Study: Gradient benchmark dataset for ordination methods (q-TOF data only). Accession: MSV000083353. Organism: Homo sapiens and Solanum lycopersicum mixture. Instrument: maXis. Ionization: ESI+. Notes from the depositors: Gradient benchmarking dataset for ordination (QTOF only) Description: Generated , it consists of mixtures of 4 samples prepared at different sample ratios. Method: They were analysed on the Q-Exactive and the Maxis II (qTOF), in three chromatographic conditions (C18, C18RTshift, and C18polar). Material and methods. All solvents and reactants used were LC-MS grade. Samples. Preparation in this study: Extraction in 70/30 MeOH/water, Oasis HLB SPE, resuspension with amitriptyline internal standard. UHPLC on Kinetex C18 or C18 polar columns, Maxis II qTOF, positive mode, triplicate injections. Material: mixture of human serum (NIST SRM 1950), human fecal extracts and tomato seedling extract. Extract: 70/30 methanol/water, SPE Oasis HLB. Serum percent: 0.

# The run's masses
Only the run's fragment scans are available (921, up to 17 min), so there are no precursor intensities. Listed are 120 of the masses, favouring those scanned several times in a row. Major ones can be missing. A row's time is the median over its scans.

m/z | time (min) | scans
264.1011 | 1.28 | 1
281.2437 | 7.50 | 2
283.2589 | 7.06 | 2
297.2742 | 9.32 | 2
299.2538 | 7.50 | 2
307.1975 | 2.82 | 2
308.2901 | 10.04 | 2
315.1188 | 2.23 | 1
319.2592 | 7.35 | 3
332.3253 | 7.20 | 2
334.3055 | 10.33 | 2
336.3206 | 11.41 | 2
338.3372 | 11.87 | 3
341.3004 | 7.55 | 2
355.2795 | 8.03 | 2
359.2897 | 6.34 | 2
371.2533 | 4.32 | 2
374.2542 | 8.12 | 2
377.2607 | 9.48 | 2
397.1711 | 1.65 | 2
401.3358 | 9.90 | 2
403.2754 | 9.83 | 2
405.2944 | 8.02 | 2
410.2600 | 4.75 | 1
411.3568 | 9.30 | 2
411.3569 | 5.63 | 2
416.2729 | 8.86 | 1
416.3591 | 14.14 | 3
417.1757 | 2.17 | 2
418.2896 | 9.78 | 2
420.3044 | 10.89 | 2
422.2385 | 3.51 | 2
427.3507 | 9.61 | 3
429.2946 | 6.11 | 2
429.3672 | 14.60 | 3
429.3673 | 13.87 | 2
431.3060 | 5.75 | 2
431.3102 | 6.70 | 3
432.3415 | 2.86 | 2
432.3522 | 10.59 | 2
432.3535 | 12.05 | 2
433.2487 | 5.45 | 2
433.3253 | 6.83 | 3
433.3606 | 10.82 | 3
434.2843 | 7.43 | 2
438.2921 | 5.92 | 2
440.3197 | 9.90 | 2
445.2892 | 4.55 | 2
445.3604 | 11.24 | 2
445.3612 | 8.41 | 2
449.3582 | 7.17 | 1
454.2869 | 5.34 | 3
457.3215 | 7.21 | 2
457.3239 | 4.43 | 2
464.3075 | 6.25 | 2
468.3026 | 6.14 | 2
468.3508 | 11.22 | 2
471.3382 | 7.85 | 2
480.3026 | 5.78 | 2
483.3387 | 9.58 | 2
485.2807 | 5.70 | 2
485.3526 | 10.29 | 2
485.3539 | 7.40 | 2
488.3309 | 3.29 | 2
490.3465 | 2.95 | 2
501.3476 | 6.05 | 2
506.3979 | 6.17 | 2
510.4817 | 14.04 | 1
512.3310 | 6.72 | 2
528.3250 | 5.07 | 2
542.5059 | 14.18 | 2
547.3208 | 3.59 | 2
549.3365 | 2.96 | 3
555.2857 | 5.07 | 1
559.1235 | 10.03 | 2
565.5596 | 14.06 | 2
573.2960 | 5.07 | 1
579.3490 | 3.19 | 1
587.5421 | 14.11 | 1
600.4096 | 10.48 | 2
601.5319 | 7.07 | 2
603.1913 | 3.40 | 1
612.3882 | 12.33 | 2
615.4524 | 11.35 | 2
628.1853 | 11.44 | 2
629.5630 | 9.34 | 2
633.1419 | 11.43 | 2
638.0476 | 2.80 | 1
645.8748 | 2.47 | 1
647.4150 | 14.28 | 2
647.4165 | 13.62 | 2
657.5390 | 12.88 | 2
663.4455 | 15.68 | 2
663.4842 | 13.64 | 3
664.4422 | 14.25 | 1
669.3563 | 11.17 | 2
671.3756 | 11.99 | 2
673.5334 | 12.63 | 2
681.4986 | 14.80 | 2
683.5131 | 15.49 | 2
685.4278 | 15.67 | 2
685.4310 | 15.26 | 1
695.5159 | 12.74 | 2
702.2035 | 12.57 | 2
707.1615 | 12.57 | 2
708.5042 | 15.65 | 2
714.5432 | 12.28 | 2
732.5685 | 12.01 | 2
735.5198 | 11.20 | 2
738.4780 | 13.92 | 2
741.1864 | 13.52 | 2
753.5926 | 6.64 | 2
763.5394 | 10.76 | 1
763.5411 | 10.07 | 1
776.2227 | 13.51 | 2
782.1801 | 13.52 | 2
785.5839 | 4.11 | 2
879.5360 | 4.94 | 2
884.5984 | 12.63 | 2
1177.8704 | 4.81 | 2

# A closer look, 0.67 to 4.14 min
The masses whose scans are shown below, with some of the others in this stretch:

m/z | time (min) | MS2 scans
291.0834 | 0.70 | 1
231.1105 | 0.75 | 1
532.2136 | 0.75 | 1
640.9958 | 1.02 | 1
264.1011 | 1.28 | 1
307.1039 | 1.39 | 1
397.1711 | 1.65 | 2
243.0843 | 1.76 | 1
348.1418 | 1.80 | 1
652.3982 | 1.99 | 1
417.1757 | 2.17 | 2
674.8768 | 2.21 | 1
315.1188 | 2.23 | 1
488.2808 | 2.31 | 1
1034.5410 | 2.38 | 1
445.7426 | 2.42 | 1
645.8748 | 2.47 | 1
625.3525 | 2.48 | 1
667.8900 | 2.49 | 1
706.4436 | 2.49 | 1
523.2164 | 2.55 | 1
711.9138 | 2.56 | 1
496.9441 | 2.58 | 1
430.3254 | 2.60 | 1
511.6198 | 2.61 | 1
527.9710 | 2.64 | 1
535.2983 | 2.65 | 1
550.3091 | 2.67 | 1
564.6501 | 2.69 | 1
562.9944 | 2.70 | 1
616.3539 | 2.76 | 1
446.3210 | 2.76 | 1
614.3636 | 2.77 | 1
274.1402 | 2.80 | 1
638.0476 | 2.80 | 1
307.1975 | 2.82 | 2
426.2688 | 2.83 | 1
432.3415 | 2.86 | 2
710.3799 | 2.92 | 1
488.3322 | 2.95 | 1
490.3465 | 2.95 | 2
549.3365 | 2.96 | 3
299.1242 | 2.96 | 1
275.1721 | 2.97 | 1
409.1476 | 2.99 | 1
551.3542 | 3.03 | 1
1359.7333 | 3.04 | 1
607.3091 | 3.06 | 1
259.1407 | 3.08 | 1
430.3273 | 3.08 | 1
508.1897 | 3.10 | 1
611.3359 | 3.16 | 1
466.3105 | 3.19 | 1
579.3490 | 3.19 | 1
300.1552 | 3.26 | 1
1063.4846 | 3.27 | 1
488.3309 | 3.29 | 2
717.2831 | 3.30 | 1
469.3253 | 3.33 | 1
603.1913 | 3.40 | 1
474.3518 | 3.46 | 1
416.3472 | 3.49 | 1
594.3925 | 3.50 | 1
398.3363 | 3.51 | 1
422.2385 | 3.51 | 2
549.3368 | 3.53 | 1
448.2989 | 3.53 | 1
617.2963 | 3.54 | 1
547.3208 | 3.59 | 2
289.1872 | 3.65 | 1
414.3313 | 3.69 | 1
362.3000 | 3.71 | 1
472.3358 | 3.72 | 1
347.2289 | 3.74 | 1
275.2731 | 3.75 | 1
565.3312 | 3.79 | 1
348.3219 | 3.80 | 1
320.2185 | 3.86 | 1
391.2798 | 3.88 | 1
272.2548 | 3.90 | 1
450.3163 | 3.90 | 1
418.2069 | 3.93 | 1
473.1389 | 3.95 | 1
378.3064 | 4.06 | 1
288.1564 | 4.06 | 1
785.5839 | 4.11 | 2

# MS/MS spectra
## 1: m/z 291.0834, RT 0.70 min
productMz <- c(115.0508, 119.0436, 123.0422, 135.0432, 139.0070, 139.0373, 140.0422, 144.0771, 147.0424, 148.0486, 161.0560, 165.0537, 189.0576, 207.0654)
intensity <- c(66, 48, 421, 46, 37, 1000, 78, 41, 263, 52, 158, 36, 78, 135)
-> [M+H]+ of C15H14O6, probably epicatechin, Oc1cc(O)c2c(c1)OC(c1ccc(O)c(O)c1)C(O)C2.
Annotated peaks: 207.0654 C11H11O4+ (C4H4O2 lost); 147.0424 C9H7O2+ (C6H8O4 lost); 139.0373 C7H7O3+ (C8H8O3 lost); 135.0432 C8H7O2+ (C7H8O4 lost); 123.0422 C7H7O2+ (C8H8O4 lost)
Possible structures for C15H14O6 [M+H]+ (probability): epicatechin, Oc1cc(O)c2c(c1)OC(c1ccc(O)c(O)c1)C(O)C2 (0.81); other (0.19)

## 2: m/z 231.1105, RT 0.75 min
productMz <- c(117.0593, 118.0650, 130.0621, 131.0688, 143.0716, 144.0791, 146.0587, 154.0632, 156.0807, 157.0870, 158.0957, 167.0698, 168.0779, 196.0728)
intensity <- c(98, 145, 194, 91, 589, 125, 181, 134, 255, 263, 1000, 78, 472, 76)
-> [M+H]+ of C13H14N2O2, probably Tetrahydroharman-3-carboxylic acid, CC1NC(C(=O)O)Cc2c1[nH]c1ccccc21.
Annotated peaks: 158.0957 C11H12N+ (C2H3NO2 lost); 156.0807 C11H10N+ (C2H5NO2 lost); 154.0632 C11H8N+ (C2H7NO2 lost); 146.0587 C9H8NO+ (C4H7NO lost); 144.0791 C10H10N+ (C3H5NO2 lost); 118.0650 C8H8N+ (C5H7NO2 lost)
Possible structures for C13H14N2O2 [M+H]+ (probability): Tetrahydroharman-3-carboxylic acid, CC1NC(C(=O)O)Cc2c1[nH]c1ccccc21 (0.72); CC1c2c([nH]c3ccccc23)CNC1C(=O)O (0.04); other (0.24)

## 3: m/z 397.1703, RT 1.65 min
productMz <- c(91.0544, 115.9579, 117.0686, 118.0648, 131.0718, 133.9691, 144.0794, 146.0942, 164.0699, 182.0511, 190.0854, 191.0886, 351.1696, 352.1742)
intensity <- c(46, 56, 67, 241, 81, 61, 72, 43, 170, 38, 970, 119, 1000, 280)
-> [M+H]+ of C22H24N2O5: Benazeprilat, O=C(O)CN1C(=O)C(NC(CCc2ccccc2)C(=O)O)CCc2ccccc21, or an isomer much like it.
Annotated peaks: 351.1696 C21H23N2O3+ (CH2O2 lost); 190.0854 C11H12NO2+; 164.0699 C9H10NO2+; 144.0794 C10H10N+; 131.0718 C6H11O3+; 118.0648 C8H8N+; 117.0686 C9H9+; 91.0544 C7H7+
Possible structures for C22H24N2O5 [M+H]+ (probability): Benazeprilat, O=C(O)CN1C(=O)C(NC(CCc2ccccc2)C(=O)O)CCc2ccccc21 (0.49); other (0.51)

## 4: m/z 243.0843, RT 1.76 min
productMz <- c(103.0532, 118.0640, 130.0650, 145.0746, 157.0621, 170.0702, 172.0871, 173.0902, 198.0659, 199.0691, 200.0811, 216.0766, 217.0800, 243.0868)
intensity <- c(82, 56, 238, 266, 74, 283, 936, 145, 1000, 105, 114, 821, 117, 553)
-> Best structure, with high confidence: lumichrome, Cc1cc2nc3[nH]c(=O)[nH]c(=O)c3nc2cc1C (C12H10N4O2, [M+H]+).
Annotated peaks: 243.0868 C12H11N4O2+ precursor; 216.0766 C11H10N3O2+ (HCN lost); 200.0811 C11H10N3O+ (HNCO lost); 198.0659 C11H8N3O+ (CH3NO lost); 172.0871 C10H10N3+ (C2HNO2 lost); 170.0702 C10H8N3+ (C2H3NO2 lost); 145.0746 C9H9N2+ (C3H2N2O2 lost); 130.0650 C9H8N+ (C3H3N3O2 lost); 118.0640 C8H8N+ (C4H3N3O2 lost); 103.0532 C8H7+ (C4H4N4O2 lost)
Possible structures for C12H10N4O2 [M+H]+ (probability): lumichrome, Cc1cc2nc3[nH]c(=O)[nH]c(=O)c3nc2cc1C (0.93); other (0.07)

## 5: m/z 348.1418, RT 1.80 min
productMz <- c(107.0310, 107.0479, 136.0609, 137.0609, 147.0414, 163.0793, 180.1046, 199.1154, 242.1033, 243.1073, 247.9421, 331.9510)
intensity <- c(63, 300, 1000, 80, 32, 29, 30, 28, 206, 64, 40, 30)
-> C19H18N5O2+; most likely C19H17N5O2 as [M+H]+. No structure assigned.
Annotated peaks: 242.1033 C12H12N5O+ (C7H6O lost); 137.0609 C8H9O2+; 136.0609 C5H6N5+

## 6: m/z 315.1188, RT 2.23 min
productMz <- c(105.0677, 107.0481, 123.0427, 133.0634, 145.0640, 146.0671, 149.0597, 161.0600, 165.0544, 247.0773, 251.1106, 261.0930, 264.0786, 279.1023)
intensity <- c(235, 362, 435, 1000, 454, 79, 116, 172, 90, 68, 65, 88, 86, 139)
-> C18H19O5+; most likely C18H18O5 as [M+H]+. No structure assigned.
Annotated peaks: 279.1023 C18H15O3+ (2 H2O lost); 261.0930 C18H13O2+ (3 H2O lost); 247.0773 C17H11O2+; 165.0544 C9H9O3+ (C9H10O2 lost); 161.0600 C10H9O2+ (C8H10O3 lost); 149.0597 C9H9O2+ (C9H10O3 lost); 145.0640 C10H9O+ (C8H10O4 lost); 133.0634 C9H9O+ (C9H10O4 lost); 123.0427 C7H7O2+ (C11H12O3 lost); 107.0481 C7H7O+
Possible structures for C18H18O5 [M+H]+ (probability): 5-Hydroxyenterolactone, O=C1OCC(Cc2cccc(O)c2)C1Cc1cc(O)cc(O)c1 (0.26); 4'-Hydroxyenterolactone, O=C1OCC(Cc2ccc(O)c(O)c2)C1Cc1cccc(O)c1 (0.10); 4-Hydroxyenterolactone, O=C1OCC(Cc2cccc(O)c2)C1Cc1ccc(O)c(O)c1 (0.08); 6'-Hydroxyenterolactone, O=C1OCC(Cc2cc(O)ccc2O)C1Cc1cccc(O)c1 (0.04); 6-Hydroxyenterolactone, O=C1OCC(Cc2cccc(O)c2)C1Cc1cc(O)ccc1O (0.04); other (0.48)

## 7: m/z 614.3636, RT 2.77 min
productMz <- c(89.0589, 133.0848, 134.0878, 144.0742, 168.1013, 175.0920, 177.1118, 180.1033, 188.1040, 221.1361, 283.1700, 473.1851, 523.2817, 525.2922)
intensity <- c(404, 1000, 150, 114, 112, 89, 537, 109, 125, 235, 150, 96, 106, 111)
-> Ion formula probably C33H53NNaO8+. This ion alone may not settle the call.
Annotated peaks: 188.1040 C10H15NNaO+; 180.1033 C10H14NO2+

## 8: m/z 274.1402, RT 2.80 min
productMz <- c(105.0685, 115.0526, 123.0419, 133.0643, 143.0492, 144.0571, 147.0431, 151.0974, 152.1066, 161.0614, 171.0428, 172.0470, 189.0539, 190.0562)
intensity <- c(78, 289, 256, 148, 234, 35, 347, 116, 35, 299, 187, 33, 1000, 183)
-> Tentatively O=C(C=CC=Cc1ccc(O)c(O)c1)N1CCCCC1 or a related isomer (C16H19NO3, [M+H]+).
Annotated peaks: 189.0539 C11H9O3+ (C5H11N lost); 171.0428 C11H7O2+ (C5H13NO lost); 161.0614 C10H9O2+ (C6H11NO lost); 147.0431 C9H7O2+ (C7H13NO lost); 143.0492 C10H7O+ (C6H13NO2 lost); 133.0643 C9H9O+ (C7H11NO2 lost); 115.0526 C9H7+ (C7H13NO3 lost); 105.0685 C8H9+ (C8H11NO3 lost)
Possible structures for C16H19NO3 [M+H]+ (probability): O=C(C=CC=Cc1ccc(O)c(O)c1)N1CCCCC1 (0.43); O=C(C=CC=Cc1cccc(O)c1O)N1CCCCC1 (in silico) (0.03); other (0.54)

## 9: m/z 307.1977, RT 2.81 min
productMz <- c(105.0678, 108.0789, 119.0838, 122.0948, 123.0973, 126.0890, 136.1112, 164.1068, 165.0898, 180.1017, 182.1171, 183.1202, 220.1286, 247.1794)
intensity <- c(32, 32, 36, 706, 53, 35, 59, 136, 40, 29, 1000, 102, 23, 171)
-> Ion formula probably C17H27N2O3+.
Annotated peaks: 247.1794 C15H23N2O+ (C2H4O2 lost); 182.1171 C10H16NO2+ (C7H11NO lost); 164.1068 C10H14NO+ (C7H13NO2 lost); 136.1112 C9H14N+ (C8H13NO3 lost); 122.0948 C8H12N+ (C9H15NO3 lost)

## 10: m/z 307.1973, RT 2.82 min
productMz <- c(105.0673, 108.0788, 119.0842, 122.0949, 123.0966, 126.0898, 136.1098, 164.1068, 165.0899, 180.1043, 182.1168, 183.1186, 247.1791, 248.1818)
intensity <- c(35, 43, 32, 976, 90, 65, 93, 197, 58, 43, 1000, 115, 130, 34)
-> Ion formula probably C17H27N2O3+.
Annotated peaks: 247.1791 C15H23N2O+ (C2H4O2 lost); 182.1168 C10H16NO2+ (C7H11NO lost); 165.0899 C10H13O2+ (C7H14N2O lost); 164.1068 C10H14NO+ (C7H13NO2 lost); 126.0898 C7H12NO+ (C10H15NO2 lost); 122.0949 C8H12N+ (C9H15NO3 lost)

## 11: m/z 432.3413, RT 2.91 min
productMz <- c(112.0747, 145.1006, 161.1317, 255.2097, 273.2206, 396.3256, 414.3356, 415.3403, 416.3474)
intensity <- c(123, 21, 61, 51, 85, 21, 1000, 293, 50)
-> Tentatively CC1CNC2C(C)C3C(CC4C5CCC6CC(O)CCC6(C)C5CCC43C)OC2(O)C1 or a related isomer (C27H45NO3, [M+H]+).
Annotated peaks: 414.3356 C27H44NO2+ (H2O lost); 273.2206 C19H29O+ (C8H17NO2 lost); 255.2097 C19H27+ (C8H19NO3 lost); 161.1317 C12H17+; 112.0747 C6H10NO+
Possible structures for C27H45NO3 [M+H]+ (probability): CC1CNC2C(C)C3C(CC4C5CCC6CC(O)CCC6(C)C5CCC43C)OC2(O)C1 (0.19); CC1CNC2(CC1O)OC1CC3C4CCC5CC(O)CCC5(C)C4CCC3(C)C1C2C (0.06); Peimine, CC1CCC2N(C1)CC1C3CC4C(CC(O)C5CC(O)CCC54C)C3CCC1C2(C)O (0.03); other (0.72)

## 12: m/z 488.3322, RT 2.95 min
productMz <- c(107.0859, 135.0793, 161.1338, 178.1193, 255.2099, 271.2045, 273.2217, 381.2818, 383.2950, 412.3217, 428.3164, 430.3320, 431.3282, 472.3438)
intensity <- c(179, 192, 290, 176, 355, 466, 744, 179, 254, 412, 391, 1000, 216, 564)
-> Tentatively CC(=O)OC1CCC2(C)C(CCC3C2CCC2(C)C3CC3OC4(OCC(C)CC4=NO)C(C)C32)C1 or a related isomer (C29H45NO5, [M+H]+).
Annotated peaks: 430.3320 C27H44NO3+ (C2H2O2 lost); 428.3164 C27H42NO3+ (C2H4O2 lost); 412.3217 C27H42NO2+ (C2H4O3 lost); 383.2950 C26H39O2+ (C3H7NO3 lost); 381.2818 C26H37O2+ (C3H9NO3 lost); 273.2217 C19H29O+; 271.2045 C19H27O+; 255.2099 C19H27+; 161.1338 C12H17+; 135.0793 C9H11O+; 107.0859 C8H11+
Possible structures for C29H45NO5 [M+H]+ (probability): CC(=O)OC1CCC2(C)C(CCC3C2CCC2(C)C3CC3OC4(OCC(C)CC4=NO)C(C)C32)C1 (0.29); CC(=O)OC1CCC2(C)C(CCC3C2CCC2(C)C3CC3OC4(CC(C)CO4)C(=NO)C(C)C32)C1 (0.05); other (0.66)

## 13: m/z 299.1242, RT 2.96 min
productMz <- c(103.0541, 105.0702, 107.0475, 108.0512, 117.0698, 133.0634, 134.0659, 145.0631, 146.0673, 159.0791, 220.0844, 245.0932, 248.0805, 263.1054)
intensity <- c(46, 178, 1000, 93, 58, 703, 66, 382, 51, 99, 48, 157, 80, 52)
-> [M+H]+ of C18H18O4; probably Enterolactone, O=C1OCC(Cc2cccc(O)c2)C1Cc1cccc(O)c1 or a near isomer.
Annotated peaks: 263.1054 C18H15O2+ (2 H2O lost); 245.0932 C18H13O+ (3 H2O lost); 159.0791 C11H11O+ (C7H8O3 lost); 145.0631 C10H9O+ (C8H10O3 lost); 133.0634 C9H9O+ (C9H10O3 lost); 117.0698 C9H9+ (C9H10O4 lost); 107.0475 C7H7O+ (C11H12O3 lost); 105.0702 C8H9+ (C10H10O4 lost); 103.0541 C8H7+ (C10H12O4 lost)
Possible structures for C18H18O4 [M+H]+ (probability): Enterolactone, O=C1OCC(Cc2cccc(O)c2)C1Cc1cccc(O)c1 (0.43); other (0.57)

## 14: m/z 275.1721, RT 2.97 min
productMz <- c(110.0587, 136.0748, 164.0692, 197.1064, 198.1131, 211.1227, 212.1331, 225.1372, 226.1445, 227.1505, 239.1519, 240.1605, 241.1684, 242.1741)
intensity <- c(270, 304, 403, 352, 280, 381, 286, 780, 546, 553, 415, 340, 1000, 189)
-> Probably not a sample metabolite as such: calcium adduct ion, CaC13H28N2Na+.

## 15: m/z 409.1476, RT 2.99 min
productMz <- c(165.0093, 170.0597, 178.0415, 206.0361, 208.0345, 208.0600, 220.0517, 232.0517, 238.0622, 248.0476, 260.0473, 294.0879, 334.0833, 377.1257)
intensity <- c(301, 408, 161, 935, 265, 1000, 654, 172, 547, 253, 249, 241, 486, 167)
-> [M+H]+ of C20H25ClN2O5: amlodipine, CCOC(=O)C1=C(COCCN)NC(C)=C(C(=O)OC)C1c1ccccc1Cl, or an isomer much like it.
Annotated peaks: 377.1257 C19H22ClN2O4+ (CH4O lost); 334.0833 C17H17ClNO4+ (C3H9NO lost); 294.0879 C15H17ClNO3+ (C5H9NO2 lost); 260.0473 C14H11ClNO2+ (C6H15NO3 lost); 248.0476 C13H11ClNO2+ (C7H15NO3 lost); 238.0622 C12H13ClNO2+ (C8H13NO3 lost); 232.0517 C13H11ClNO+ (C7H15NO4 lost); 220.0517 C12H11ClNO+ (C8H15NO4 lost); 208.0600 C10H10NO4+; 208.0345 C7H11ClNO4+; 206.0361 C11H9ClNO+; 178.0415 C10H9ClN+; 165.0093 C9H6ClO+
Possible structures for C20H25ClN2O5 [M+H]+ (probability): amlodipine, CCOC(=O)C1=C(COCCN)NC(C)=C(C(=O)OC)C1c1ccccc1Cl (0.49); other (0.51)

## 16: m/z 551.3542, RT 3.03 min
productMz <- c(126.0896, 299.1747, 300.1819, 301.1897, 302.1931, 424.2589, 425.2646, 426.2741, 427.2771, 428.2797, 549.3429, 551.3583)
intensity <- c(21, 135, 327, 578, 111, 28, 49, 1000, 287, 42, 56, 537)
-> Ion formula probably C32H47N4O4+.
Annotated peaks: 551.3583 C32H47N4O4+ precursor; 425.2646 C27H37O4+ (C5H10N4 lost)

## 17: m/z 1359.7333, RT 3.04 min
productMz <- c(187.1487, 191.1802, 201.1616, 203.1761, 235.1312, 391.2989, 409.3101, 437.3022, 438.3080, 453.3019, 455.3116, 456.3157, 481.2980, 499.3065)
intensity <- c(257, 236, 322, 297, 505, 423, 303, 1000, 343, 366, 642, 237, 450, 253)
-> [M+H]+ of C72H110O24; probably Coreanoside F1, CC1CCC2(C(=O)OC3OC(CO)C(O)C(O)C3O)CCC3(C)C(=CCC4C5(C)CC(O)C(O)C(C)(C(=O)OC6C(O)CC7(C)C(CCC8(C)C7CC=C7C9C(C(=O)OC%10OC(CO)C(O)C(O)C%10O)(CCC(C)C9(C)O)CCC78C)C6(CO)C(=O)O)C5CCC43C)C2C1(C)O or a near isomer.
Annotated peaks: 455.3116 C29H43O4+; 437.3022 C29H41O3+; 409.3101 C28H41O2+; 391.2989 C28H39O+; 235.1312 C14H19O3+; 201.1616 C15H21+; 191.1802 C14H23+; 187.1487 C14H19+
Possible structures for C72H110O24 [M+H]+ (probability): Coreanoside F1, CC1CCC2(C(=O)OC3OC(CO)C(O)C(O)C3O)CCC3(C)C(=CCC4C5(C)CC(O)C(O)C(C)(C(=O)OC6C(O)CC7(C)C(CCC8(C)C7CC=C7C9C(C(=O)OC%10OC(CO)C(O)C(O)C%10O)(CCC(C)C9(C)O)CCC78C)C6(CO)C(=O)O)C5CCC43C)C2C1(C)O (0.27); CC1(C)CCC2(C(=O)OC3OC(CO)C(O)C(O)C3O)CCC3(C)C(=CCC4C5(C)CC(O)C(O)C(C)(C(=O)OC6C(O)CC7(C)C(CCC8(C)C7CC=C7C9C(O)C(C)(C)CCC9(C(=O)OC9OC(CO)C(O)C(O)C9O)CCC78C)C6(CO)C(=O)O)C5CCC43C)C2C1O (0.07); other (0.66)

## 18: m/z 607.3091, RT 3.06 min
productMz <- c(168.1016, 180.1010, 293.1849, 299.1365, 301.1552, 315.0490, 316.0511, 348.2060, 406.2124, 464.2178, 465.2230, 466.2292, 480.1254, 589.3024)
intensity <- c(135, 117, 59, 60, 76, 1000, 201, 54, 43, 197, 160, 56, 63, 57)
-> C33H43N4O7+; most likely C33H42N4O7 as [M+H]+. No structure assigned.
Annotated peaks: 589.3024 C33H41N4O6+ (H2O lost); 465.2230 C28H33O6+ (C5H10N4O lost); 406.2124 C24H28N3O3+; 348.2060 C22H26N3O+; 180.1010 C10H14NO2+; 168.1016 C9H14NO2+

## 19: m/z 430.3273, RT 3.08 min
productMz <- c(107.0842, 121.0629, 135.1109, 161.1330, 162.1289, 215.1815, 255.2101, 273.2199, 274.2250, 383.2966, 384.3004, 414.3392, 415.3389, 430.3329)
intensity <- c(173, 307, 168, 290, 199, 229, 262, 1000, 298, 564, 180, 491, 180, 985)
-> Ion formula probably C27H44NO3+. A better scan would help confirm this.
Annotated peaks: 430.3329 C27H44NO3+ precursor; 383.2966 C26H39O2+ (CH5NO lost); 273.2199 C19H29O+ (C8H15NO2 lost); 255.2101 C19H27+ (C8H17NO3 lost); 215.1815 C16H23+; 162.1289 C11H16N+; 161.1330 C12H17+; 121.0629 C8H9O+; 107.0842 C8H11+

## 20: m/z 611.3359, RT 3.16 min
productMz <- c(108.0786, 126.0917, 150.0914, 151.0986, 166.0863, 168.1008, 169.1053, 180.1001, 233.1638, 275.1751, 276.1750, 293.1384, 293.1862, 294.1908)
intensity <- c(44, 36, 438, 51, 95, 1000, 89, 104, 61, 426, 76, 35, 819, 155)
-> C33H47N4O7+; most likely C33H46N4O7 as [M+H]+. No structure assigned.
Annotated peaks: 293.1862 C16H25N2O3+; 276.1750 C20H22N+; 275.1751 C16H23N2O2+; 233.1638 C14H21N2O+; 168.1008 C9H14NO2+; 166.0863 C9H12NO2+; 151.0986 C7H11N4+; 150.0914 C9H12NO+

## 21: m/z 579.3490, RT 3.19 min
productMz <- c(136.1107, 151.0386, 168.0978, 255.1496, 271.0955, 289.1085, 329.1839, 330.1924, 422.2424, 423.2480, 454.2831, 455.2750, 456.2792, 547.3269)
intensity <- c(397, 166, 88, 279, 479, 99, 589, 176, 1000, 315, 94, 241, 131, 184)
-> Ion formula probably C33H47N4O5+.
Annotated peaks: 547.3269 C32H43N4O4+ (CH4O lost); 456.2792 C27H38NO5+ (C6H9N3 lost); 455.2750 C28H39O5+ (C5H8N4 lost); 454.2831 C30H36N3O+; 422.2424 C25H32N3O3+ (C8H15NO2 lost); 255.1496 C16H19N2O+; 168.0978 C4H14N3O4+; 151.0386 C8H7O3+; 136.1107 C9H14N+

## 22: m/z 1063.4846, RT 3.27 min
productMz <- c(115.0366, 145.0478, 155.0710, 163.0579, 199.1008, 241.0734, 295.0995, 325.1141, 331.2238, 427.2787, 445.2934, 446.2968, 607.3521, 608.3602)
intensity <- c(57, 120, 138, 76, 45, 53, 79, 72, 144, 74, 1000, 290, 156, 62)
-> C50H79O24+; most likely C50H78O24 as [M+H]+. No structure assigned.
Annotated peaks: 331.2238 C21H31O3+; 325.1141 C12H21O10+; 241.0734 C11H13O6+; 155.0710 C8H11O3+; 145.0478 C6H9O4+

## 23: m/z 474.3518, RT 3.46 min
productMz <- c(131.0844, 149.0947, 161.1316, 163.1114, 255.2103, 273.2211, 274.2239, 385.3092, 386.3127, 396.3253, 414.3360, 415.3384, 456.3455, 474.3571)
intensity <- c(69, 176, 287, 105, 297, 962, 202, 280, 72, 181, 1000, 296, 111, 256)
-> The ion is C29H48NO4+.
Annotated peaks: 474.3571 C29H48NO4+ precursor; 456.3455 C29H46NO3+ (H2O lost); 414.3360 C27H44NO2+ (C2H4O2 lost); 396.3253 C27H42NO+ (C2H6O3 lost); 385.3092 C26H41O2+ (C3H7NO2 lost); 273.2211 C19H29O+; 255.2103 C19H27+; 163.1114 C11H15O+; 161.1316 C12H17+; 149.0947 C10H13O+; 131.0844 C10H11+

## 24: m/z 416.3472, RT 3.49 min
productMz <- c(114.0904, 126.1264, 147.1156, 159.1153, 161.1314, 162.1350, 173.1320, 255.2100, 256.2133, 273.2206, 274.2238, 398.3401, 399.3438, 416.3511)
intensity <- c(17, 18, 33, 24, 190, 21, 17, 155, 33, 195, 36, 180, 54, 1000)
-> [M+H]+ of C27H45NO2: Tomatidine, CC1CCC2(NC1)OC1CC3C4CCC5CC(O)CCC5(C)C4CCC3(C)C1C2C, or an isomer much like it.
Annotated peaks: 416.3511 C27H46NO2+ precursor; 398.3401 C27H44NO+ (H2O lost); 273.2206 C19H29O+ (C8H17NO lost); 255.2100 C19H27+ (C8H19NO2 lost); 173.1320 C13H17+; 161.1314 C12H17+; 159.1153 C12H15+; 147.1156 C11H15+; 126.1264 C8H16N+; 114.0904 C6H12NO+
Possible structures for C27H45NO2 [M+H]+ (probability): Tomatidine, CC1CCC2(NC1)OC1CC3C4CCC5CC(O)CCC5(C)C4CCC3(C)C1C2C (0.45); other (0.55)

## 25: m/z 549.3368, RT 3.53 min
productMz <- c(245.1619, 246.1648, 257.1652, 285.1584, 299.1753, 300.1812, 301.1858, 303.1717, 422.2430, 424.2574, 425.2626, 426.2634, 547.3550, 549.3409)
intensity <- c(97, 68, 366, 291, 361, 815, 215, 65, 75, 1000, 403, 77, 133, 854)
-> Ion formula probably C32H45N4O4+.
Annotated peaks: 549.3409 C32H45N4O4+ precursor; 424.2574 C25H34N3O3+ (C7H11NO lost); 299.1753 C18H23N2O2+; 257.1652 C16H21N2O+

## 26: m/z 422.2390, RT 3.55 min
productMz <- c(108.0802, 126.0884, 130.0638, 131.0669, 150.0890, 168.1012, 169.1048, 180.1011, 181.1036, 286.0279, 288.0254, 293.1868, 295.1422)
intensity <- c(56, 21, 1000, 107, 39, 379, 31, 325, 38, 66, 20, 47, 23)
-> C25H32N3O3+; most likely C25H31N3O3 as [M+H]+. No structure assigned.
Annotated peaks: 180.1011 C10H14NO2+; 168.1012 C9H14NO2+; 130.0638 C9H8N+; 108.0802 C7H10N+

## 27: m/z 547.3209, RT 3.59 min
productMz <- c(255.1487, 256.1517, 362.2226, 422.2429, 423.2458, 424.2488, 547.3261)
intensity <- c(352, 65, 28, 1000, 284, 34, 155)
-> C32H43N4O4+; most likely C32H42N4O4 as [M+H]+. No structure assigned.
Annotated peaks: 547.3261 C32H43N4O4+ precursor; 255.1487 C16H19N2O+

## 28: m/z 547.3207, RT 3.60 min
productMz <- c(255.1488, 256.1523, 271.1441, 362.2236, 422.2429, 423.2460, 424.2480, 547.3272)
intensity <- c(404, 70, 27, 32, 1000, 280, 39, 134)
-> C32H43N4O4+; most likely C32H42N4O4 as [M+H]+. No structure assigned.
Annotated peaks: 547.3272 C32H43N4O4+ precursor; 255.1488 C16H19N2O+

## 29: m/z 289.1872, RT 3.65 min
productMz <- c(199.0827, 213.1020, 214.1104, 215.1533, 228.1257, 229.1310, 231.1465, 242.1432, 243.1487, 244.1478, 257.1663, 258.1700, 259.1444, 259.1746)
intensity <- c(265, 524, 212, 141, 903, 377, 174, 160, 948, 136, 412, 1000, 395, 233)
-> C17H25N2O2+; most likely C17H24N2O2 as [M+H]+. No structure assigned.
Annotated peaks: 259.1444 C15H19N2O2+ (C2H6 lost); 257.1663 C16H21N2O+ (CH4O lost); 243.1487 C15H19N2O+ (C2H6O lost); 231.1465 C14H19N2O+ (C3H6O lost); 215.1533 C14H19N2+ (C3H6O2 lost)

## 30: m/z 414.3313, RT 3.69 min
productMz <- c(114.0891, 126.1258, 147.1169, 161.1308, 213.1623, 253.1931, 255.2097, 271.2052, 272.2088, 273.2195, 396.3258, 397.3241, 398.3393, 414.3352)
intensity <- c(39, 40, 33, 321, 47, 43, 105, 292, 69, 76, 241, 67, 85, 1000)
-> [M+H]+ of C27H43NO2; probably Solasodine, CC1CCC2(NC1)OC1CC3C4CC=C5CC(O)CCC5(C)C4CCC3(C)C1C2C or a near isomer. Likely class: Steroids and steroid derivatives.
Annotated peaks: 414.3352 C27H44NO2+ precursor; 396.3258 C27H42NO+ (H2O lost); 273.2195 C19H29O+ (C8H15NO lost); 271.2052 C19H27O+ (C8H17NO lost); 255.2097 C19H27+ (C8H17NO2 lost); 253.1931 C19H25+ (C8H19NO2 lost); 213.1623 C16H21+; 161.1308 C12H17+; 147.1169 C11H15+; 126.1258 C8H16N+
Possible structures for C27H43NO2 [M+H]+ (probability): Solasodine, CC1CCC2(NC1)OC1CC3C4CC=C5CC(O)CCC5(C)C4CCC3(C)C1C2C (0.29); CC1CCC2(NC1)OC1CC3C4CCC5CCC=C(O)C5(C)C4CCC3(C)C1C2C (0.06); other (0.65)

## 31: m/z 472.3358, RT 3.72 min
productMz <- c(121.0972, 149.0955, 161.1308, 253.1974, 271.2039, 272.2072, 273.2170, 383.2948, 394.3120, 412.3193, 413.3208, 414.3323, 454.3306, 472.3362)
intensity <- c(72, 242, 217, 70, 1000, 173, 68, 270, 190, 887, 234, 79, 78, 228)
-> The ion is C29H46NO4+.
Annotated peaks: 472.3362 C29H46NO4+ precursor; 454.3306 C29H44NO3+ (H2O lost); 414.3323 C27H44NO2+ (C2H2O2 lost); 412.3193 C27H42NO2+ (C2H4O2 lost); 394.3120 C27H40NO+ (C2H6O3 lost); 383.2948 C26H39O2+ (C3H7NO2 lost); 271.2039 C19H27O+; 253.1974 C19H25+; 161.1308 C12H17+; 149.0955 C10H13O+

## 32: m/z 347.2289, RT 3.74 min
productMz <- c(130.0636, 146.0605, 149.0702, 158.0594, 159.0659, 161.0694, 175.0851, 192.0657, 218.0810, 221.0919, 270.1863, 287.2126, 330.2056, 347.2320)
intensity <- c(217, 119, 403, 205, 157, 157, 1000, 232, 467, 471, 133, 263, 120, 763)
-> C20H31N2O3+; most likely C20H30N2O3 as [M+H]+. No structure assigned.
Annotated peaks: 347.2320 C20H31N2O3+ precursor; 330.2056 C20H28NO3+ (NH3 lost); 287.2126 C18H27N2O+ (C2H4O2 lost); 270.1863 C18H24NO+ (C2H7NO2 lost); 221.0919 C11H13N2O3+ (C9H18 lost); 218.0810 C12H12NO3+ (C8H19N lost); 192.0657 C10H10NO3+ (C10H21N lost); 175.0851 C10H11N2O+ (C10H20O2 lost); 161.0694 C9H9N2O+ (C11H22O2 lost); 158.0594 C10H8NO+ (C10H23NO2 lost); 149.0702 C8H9N2O+ (C12H22O2 lost); 146.0605 C9H8NO+; 130.0636 C9H8N+

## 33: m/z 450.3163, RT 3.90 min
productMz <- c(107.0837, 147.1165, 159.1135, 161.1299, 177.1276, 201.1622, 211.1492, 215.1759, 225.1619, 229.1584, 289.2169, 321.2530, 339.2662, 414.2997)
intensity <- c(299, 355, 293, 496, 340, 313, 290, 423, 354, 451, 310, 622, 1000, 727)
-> [M+H]+ of C26H43NO5; probably glycodeoxycholic acid, CC(CCC(=O)NCC(=O)O)C1CCC2C3CCC4CC(O)CCC4(C)C3CC(O)C12C or a near isomer.
Annotated peaks: 414.2997 C26H40NO3+ (2 H2O lost); 339.2662 C24H35O+; 289.2169 C19H29O2+ (C7H15NO3 lost); 229.1584 C16H21O+; 225.1619 C17H21+; 211.1492 C16H19+; 201.1622 C15H21+; 177.1276 C12H17O+; 147.1165 C11H15+; 107.0837 C8H11+
Possible structures for C26H43NO5 [M+H]+ (probability): glycodeoxycholic acid, CC(CCC(=O)NCC(=O)O)C1CCC2C3CCC4CC(O)CCC4(C)C3CC(O)C12C (0.28); other (0.72)

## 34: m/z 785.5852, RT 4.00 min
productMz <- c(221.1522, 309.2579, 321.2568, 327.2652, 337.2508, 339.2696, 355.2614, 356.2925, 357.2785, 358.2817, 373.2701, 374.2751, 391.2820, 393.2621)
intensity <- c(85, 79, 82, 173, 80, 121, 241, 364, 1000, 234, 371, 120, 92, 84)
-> The ion is C48H81O8+. A better scan would help confirm this.
Annotated peaks: 391.2820 C24H39O4+; 373.2701 C24H37O3+; 357.2785 C24H37O2+; 355.2614 C24H35O2+; 339.2696 C24H35O+; 337.2508 C24H33O+; 327.2652 C23H35O+; 321.2568 C24H33+; 309.2579 C23H33+; 221.1522 C14H21O2+

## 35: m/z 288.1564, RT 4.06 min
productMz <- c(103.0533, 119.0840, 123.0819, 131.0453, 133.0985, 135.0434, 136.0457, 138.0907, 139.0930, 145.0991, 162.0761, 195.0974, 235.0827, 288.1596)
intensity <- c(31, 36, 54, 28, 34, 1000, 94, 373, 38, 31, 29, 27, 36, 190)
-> [M+H]+ of C17H21NO3, probably Piperanine, O=C(C=CCCc1ccc2c(c1)OCO2)N1CCCCC1. Likely class: Benzodioxoles.
Annotated peaks: 288.1596 C17H22NO3+ precursor; 138.0907 C8H12NO+ (piece *C=CC(=O)N1CCCCC1); 135.0434 C8H7O2+ methylenedioxybenzyl or methoxybenzoyl; 123.0819 C8H11O+ (C9H11NO2 lost)
Possible structures for C17H21NO3 [M+H]+ (probability): Piperanine, O=C(C=CCCc1ccc2c(c1)OCO2)N1CCCCC1 (0.82); other (0.18)

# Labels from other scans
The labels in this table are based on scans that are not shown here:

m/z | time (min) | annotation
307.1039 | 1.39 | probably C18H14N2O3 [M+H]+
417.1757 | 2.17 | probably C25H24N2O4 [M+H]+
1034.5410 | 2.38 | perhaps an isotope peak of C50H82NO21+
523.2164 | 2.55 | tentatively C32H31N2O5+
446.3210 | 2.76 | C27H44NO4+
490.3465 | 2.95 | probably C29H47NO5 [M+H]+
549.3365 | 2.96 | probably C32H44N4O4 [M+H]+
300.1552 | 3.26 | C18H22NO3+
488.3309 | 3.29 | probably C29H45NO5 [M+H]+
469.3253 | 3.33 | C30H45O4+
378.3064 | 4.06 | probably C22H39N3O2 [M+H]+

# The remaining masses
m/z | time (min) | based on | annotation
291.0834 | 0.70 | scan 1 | likely epicatechin, C15H14O6 [M+H]+
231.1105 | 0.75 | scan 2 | likely Tetrahydroharman-3-carboxylic acid, C13H14N2O2 [M+H]+
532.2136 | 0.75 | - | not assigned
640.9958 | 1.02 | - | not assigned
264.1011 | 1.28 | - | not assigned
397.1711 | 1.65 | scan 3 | Benazeprilat or an isomer, C22H24N2O5 [M+H]+
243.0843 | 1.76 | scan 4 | lumichrome, C12H10N4O2 [M+H]+
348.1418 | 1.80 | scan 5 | probably C19H17N5O2 [M+H]+
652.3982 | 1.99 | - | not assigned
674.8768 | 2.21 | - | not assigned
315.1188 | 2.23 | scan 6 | probably C18H18O5 [M+H]+
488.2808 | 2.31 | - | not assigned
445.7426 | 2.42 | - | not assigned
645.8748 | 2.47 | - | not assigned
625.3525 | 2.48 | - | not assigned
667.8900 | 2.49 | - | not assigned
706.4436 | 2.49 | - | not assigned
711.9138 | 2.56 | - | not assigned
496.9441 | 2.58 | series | probably an ethoxylated polymer, one of a series with steps of C2H4O
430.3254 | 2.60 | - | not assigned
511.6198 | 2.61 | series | probably an ethoxylated polymer, one of a series with steps of C2H4O
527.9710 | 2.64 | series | probably an ethoxylated polymer, one of a series with steps of C2H4O
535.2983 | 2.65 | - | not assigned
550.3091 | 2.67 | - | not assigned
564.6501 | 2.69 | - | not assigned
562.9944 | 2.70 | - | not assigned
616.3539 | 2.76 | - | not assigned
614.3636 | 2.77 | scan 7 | tentatively C33H53NNaO8+
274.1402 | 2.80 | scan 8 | tentatively O=C(C=CC=Cc1ccc(O)c(O)c1)N1CCCCC1 or an isomer, C16H19NO3 [M+H]+
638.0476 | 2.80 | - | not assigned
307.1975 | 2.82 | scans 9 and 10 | tentatively C17H27N2O3+
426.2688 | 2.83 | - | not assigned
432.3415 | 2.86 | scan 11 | tentatively CC1CNC2C(C)C3C(CC4C5CCC6CC(O)CCC6(C)C5CCC43C)OC2(O)C1 or an isomer, C27H45NO3 [M+H]+
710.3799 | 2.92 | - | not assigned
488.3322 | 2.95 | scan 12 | tentatively CC(=O)OC1CCC2(C)C(CCC3C2CCC2(C)C3CC3OC4(OCC(C)CC4=NO)C(C)C32)C1 or an isomer, C29H45NO5 [M+H]+
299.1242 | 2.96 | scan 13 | likely Enterolactone or an isomer, C18H18O4 [M+H]+
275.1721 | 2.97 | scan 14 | probably a calcium adduct ion
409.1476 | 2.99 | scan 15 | amlodipine or an isomer, C20H25ClN2O5 [M+H]+
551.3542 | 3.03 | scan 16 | tentatively C32H47N4O4+
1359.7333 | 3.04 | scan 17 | likely Coreanoside F1 or an isomer, C72H110O24 [M+H]+
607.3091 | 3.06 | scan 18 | probably C33H42N4O7 [M+H]+
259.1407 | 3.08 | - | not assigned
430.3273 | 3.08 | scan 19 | tentatively C27H44NO3+
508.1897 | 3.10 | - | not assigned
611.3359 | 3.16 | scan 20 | probably C33H46N4O7 [M+H]+
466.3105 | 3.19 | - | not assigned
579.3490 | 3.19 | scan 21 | tentatively C33H47N4O5+
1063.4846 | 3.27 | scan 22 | probably C50H78O24 [M+H]+
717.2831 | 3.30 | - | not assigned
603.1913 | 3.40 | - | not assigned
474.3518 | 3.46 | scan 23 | C29H48NO4+
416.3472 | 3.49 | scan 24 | Tomatidine or an isomer, C27H45NO2 [M+H]+
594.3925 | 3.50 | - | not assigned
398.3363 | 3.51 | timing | probably [M+H-H2O]+ of the molecule that gives 416.3472 (Tomatidine or an isomer)
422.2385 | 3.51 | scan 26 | probably C25H31N3O3 [M+H]+
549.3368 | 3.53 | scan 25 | tentatively C32H45N4O4+
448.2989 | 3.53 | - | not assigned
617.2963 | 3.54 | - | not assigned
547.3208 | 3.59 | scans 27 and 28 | probably C32H42N4O4 [M+H]+
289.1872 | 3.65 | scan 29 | probably C17H24N2O2 [M+H]+
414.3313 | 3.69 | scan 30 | likely Solasodine or an isomer, C27H43NO2 [M+H]+
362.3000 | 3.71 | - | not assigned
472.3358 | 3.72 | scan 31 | C29H46NO4+
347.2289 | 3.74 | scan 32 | probably C20H30N2O3 [M+H]+
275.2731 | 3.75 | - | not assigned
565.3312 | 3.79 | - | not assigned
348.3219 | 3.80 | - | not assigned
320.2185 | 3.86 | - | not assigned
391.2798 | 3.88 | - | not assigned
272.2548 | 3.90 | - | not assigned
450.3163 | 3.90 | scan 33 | likely glycodeoxycholic acid or an isomer, C26H43NO5 [M+H]+
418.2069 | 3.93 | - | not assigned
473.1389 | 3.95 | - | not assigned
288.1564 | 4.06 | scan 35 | likely Piperanine, C17H21NO3 [M+H]+
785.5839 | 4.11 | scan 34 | probably C48H81O8+

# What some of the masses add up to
- At 3.49 min, 2 masses probably come from one molecule, Tomatidine or an isomer (C27H45NO2): 416.3472 [M+H]+ and 398.3363 [M+H-H2O]+.